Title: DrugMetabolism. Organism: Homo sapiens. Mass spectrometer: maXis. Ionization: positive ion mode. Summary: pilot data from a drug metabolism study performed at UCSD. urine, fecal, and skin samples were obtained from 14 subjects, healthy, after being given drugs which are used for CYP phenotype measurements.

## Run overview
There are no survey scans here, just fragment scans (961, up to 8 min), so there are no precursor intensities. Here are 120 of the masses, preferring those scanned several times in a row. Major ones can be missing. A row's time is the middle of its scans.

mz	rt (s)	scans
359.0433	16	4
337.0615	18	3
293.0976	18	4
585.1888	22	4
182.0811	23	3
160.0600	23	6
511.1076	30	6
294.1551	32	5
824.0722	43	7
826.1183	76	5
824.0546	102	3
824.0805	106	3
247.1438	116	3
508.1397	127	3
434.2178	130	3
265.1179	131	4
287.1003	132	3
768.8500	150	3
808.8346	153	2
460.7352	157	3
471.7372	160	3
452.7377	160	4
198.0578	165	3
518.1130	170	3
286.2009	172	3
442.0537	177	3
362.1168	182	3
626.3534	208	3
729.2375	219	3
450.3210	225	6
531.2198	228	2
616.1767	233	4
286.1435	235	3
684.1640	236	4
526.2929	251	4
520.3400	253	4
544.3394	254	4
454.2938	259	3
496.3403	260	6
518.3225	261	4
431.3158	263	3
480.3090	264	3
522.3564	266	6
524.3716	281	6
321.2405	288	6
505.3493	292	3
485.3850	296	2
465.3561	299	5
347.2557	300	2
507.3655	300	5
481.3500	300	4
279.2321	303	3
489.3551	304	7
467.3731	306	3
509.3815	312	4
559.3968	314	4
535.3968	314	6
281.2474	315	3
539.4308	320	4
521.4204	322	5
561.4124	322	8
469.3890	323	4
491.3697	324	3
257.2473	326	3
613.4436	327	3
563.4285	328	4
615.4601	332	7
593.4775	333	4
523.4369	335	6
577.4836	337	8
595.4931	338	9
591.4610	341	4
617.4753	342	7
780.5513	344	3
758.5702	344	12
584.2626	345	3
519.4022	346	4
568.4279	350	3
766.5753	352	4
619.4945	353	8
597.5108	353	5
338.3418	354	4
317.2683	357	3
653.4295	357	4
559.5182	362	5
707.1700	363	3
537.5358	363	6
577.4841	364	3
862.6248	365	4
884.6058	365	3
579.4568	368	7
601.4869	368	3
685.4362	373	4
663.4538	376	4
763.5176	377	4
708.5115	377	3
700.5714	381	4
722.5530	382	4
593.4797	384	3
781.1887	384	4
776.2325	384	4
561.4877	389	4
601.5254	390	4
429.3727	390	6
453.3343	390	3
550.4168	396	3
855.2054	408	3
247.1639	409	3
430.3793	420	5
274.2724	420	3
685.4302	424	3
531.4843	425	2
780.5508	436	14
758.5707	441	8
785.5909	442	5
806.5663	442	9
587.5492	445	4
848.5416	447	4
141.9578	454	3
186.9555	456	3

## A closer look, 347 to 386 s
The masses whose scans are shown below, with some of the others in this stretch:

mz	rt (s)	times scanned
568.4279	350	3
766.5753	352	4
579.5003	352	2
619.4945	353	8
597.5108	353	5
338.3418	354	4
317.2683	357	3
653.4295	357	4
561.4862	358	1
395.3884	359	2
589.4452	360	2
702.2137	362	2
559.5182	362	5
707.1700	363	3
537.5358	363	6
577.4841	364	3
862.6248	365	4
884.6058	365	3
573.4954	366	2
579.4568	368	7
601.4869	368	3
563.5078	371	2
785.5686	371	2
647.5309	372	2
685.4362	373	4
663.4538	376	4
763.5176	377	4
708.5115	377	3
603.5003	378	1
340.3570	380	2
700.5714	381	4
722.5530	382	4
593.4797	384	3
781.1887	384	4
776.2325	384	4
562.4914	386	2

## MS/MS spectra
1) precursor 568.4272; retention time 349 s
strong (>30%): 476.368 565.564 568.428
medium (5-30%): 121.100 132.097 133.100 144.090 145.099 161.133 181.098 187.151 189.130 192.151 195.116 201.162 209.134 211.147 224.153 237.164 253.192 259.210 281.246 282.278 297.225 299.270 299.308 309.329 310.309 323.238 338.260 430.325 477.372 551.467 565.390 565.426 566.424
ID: By mass alone: 161.133 C12H17+.

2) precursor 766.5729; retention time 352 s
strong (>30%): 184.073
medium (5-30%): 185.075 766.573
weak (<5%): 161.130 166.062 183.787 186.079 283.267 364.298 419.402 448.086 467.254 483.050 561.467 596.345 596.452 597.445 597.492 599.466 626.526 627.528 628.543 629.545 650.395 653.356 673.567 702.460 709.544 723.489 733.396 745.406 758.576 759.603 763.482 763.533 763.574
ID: Lipid: PC O-36:5 (C44H80NO7P, [M+H]+).
Annotated peaks: 766.573: precursor | 184.073: C5H15NO4P+

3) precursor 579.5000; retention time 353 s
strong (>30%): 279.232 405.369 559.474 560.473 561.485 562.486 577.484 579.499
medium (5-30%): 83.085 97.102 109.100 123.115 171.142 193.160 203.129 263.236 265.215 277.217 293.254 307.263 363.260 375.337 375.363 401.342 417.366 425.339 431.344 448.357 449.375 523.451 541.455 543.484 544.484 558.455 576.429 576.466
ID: Best ion formula, uncertain: C36H67O5+. A better scan would help confirm this.

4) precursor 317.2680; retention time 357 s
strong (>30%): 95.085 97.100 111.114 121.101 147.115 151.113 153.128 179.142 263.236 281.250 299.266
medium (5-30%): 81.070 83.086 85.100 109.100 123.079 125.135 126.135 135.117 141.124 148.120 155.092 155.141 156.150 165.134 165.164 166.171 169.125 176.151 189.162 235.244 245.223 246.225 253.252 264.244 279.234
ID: Composition C18H37O4+; not identified further.

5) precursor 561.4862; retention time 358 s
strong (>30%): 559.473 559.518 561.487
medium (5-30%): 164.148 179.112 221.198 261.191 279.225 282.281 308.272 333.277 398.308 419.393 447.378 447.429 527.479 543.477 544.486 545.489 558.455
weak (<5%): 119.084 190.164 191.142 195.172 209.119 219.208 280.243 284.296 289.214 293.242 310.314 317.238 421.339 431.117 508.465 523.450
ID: Best ion formula, uncertain: C36H65O4+.

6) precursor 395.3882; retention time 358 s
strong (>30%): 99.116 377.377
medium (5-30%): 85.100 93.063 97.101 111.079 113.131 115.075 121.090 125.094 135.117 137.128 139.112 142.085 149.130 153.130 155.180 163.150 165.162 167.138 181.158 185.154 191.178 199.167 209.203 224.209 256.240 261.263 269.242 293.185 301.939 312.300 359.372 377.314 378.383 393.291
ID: Best ion formula, uncertain: C26H51O2+. Estimated probability 0.84.
Annotated peaks: 377.377: C26H49O+ loss of H2O | 191.178: C14H23+ | 181.158: C12H21O+ | 165.162: C12H21+ | 139.112: C9H15O+ | 135.117: C10H15+ | 115.075: C6H11O2+ | 99.116: C7H15+ | 97.101: C7H13+ | 85.100: C6H13+

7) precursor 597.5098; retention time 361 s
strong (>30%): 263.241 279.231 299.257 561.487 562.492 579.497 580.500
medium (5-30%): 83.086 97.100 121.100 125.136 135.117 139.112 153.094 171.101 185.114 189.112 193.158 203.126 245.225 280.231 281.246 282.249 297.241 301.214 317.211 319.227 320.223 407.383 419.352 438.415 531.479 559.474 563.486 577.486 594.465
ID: Best ion formula, uncertain: C36H69O6+. Estimated probability 0.73.
Annotated peaks: 579.497: C36H67O5+ loss of H2O | 561.487: C36H65O4+ loss of 2 H2O | 319.227: C20H31O3+ | 317.211: C20H29O3+ | 301.214: C20H29O2+ | 299.257: C18H35O3+ | 297.241: C18H33O3+ | 281.246: C18H33O2+ | 279.231: C18H31O2+ | 245.225: C18H29+ | 203.126: C10H19O4+ | 193.158: C13H21O+ | 189.112: C9H17O4+ | 171.101: C9H15O3+ | 139.112: C9H15O+ | 135.117: C10H15+ | 97.100: C7H13+ | 83.086: C6H11+

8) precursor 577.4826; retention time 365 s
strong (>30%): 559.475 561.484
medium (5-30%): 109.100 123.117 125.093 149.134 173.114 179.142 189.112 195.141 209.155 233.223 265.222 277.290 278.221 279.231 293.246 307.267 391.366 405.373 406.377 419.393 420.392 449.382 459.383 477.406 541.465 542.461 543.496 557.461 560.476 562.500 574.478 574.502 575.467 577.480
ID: Best ion formula, uncertain: C36H65O5+.

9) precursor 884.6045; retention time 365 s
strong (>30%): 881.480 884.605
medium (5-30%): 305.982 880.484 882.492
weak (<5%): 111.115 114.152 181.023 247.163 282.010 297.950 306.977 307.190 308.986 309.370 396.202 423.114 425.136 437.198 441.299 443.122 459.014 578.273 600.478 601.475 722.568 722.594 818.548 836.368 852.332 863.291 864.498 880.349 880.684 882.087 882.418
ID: Best ion formula, uncertain: C46H87NNaO13+. A better scan would help confirm this.

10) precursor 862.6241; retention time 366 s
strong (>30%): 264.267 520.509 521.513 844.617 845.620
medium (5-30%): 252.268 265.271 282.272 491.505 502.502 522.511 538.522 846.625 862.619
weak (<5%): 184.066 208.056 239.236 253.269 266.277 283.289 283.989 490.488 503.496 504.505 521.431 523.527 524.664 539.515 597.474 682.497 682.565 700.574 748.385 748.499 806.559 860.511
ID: A weak lead: Hex2Cer 34:1;O2, C46H87NO13, [M+H]+. Estimated probability 0.60.
Annotated peaks: 862.619: precursor | 845.620: C46H87NO12+• | 520.509: C34H66NO2+ | 264.267: C18H34N+ | 252.268: C17H34N+

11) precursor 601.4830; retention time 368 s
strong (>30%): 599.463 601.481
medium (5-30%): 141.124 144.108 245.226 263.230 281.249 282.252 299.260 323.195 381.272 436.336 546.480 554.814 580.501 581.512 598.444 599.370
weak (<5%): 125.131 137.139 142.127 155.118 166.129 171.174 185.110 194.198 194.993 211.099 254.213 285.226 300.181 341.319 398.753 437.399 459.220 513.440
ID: Best ion formula, uncertain: C38H65O5+.

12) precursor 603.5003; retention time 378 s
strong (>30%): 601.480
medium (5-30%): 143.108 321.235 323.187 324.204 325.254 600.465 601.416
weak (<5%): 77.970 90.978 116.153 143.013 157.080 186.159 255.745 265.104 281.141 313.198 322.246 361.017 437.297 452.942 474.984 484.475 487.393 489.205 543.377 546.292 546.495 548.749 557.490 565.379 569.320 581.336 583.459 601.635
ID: Best ion formula, uncertain: C38H67O5+. A better scan would help confirm this.

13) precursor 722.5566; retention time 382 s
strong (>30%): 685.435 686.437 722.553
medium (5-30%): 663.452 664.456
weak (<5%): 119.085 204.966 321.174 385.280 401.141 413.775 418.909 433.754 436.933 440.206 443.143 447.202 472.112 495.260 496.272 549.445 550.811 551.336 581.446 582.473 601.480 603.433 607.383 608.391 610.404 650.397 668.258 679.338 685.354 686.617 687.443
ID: Best ion formula, uncertain: C40H77NNaO8+. This ion alone may not settle the call. Much of the strong signal is not assigned to this ion.

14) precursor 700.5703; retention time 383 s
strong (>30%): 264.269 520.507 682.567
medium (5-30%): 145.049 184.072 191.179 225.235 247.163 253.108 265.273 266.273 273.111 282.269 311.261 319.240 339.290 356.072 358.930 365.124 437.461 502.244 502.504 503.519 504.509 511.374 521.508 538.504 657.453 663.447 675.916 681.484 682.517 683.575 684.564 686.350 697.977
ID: Level 3: HexCer 18:1;O2/16:0 | C40H77NO8 | [M+H]+. Double-bond positions are not determined.
Annotated peaks: 520.507: C34H66NO2+ | 503.519: C35H67O+ | 339.290: C24H37N+• | 319.240: C24H31+ | 273.111: C16H17O4+ | 191.179: C14H23+ | 145.049: C6H9O4+

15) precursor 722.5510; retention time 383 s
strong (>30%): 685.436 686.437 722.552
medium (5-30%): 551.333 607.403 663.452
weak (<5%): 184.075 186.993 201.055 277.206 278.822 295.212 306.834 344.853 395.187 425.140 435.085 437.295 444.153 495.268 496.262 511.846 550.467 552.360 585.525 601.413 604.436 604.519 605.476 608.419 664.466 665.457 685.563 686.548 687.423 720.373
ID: Appears at about the same time as scan 14, and the two masses fit one molecule, C40H77NO8, as [M+H]+ there and [M+Na]+ here. So this ion is probably C40H77NNaO8+.

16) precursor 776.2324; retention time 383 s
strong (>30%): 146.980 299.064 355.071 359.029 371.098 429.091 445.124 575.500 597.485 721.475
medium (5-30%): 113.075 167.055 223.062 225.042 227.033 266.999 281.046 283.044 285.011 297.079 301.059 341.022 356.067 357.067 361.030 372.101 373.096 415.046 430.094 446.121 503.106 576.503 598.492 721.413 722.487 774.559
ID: Likely siloxane background ion. A better scan would help confirm this. Estimated probability 0.93.

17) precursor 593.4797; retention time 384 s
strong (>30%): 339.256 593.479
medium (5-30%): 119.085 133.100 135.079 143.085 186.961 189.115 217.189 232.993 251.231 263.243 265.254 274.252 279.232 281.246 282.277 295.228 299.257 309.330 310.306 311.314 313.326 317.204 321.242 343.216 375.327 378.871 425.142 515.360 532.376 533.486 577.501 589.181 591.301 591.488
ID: Best ion formula, uncertain: C36H65O6+. The call may need more than this one scan.

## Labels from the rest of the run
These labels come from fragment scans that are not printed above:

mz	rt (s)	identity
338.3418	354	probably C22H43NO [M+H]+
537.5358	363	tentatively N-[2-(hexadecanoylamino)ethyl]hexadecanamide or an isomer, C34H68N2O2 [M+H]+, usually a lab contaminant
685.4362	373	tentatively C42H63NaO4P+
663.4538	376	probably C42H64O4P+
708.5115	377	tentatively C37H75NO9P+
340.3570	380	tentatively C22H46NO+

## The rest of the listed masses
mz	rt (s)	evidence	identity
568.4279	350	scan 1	unknown
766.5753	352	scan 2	PC O-36:5, C44H80NO7P [M+H]+
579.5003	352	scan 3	tentatively C36H67O5+
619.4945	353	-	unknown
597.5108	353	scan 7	tentatively C36H69O6+
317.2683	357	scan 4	probably C18H37O4+
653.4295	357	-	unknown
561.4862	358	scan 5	tentatively C36H65O4+
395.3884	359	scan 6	tentatively C26H51O2+
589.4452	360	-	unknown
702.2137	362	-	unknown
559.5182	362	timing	probably [M+Na]+ of the molecule that gives 537.5358 (tentatively N-[2-(hexadecanoylamino)ethyl]hexadecanamide or an isomer), usually a lab contaminant
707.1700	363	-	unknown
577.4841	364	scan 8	tentatively C36H65O5+
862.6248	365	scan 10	tentatively Hex2Cer 34:1;O2, C46H87NO13 [M+H]+
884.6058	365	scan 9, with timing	probably [M+Na]+ of the molecule that gives 862.6248 (tentatively Hex2Cer 34:1;O2)
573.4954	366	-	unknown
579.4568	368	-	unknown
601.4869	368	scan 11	tentatively C38H65O5+
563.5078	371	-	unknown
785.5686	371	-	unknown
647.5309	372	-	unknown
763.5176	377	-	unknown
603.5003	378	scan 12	tentatively C38H67O5+
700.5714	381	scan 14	HexCer 18:1;O2/16:0, C40H77NO8 [M+H]+
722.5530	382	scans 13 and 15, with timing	probably [M+Na]+ of the molecule that gives 700.5714 (HexCer 18:1;O2/16:0)
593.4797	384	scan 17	tentatively C36H65O6+
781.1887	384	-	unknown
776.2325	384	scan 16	probably a siloxane background ion
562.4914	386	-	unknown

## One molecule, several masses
- At 363 s, 2 masses probably come from one molecule, tentatively N-[2-(hexadecanoylamino)ethyl]hexadecanamide or an isomer (C34H68N2O2), usually a lab contaminant: 537.5358 [M+H]+ and 559.5182 [M+Na]+.
- At 365 s, 2 masses probably come from one molecule, tentatively Hex2Cer 34:1;O2 (C46H87NO13): 862.6248 [M+H]+ and 884.6058 [M+Na]+.
- At 381 s, 2 masses probably come from one molecule, HexCer 18:1;O2/16:0 (C40H77NO8): 700.5714 [M+H]+ and 722.5530 [M+Na]+.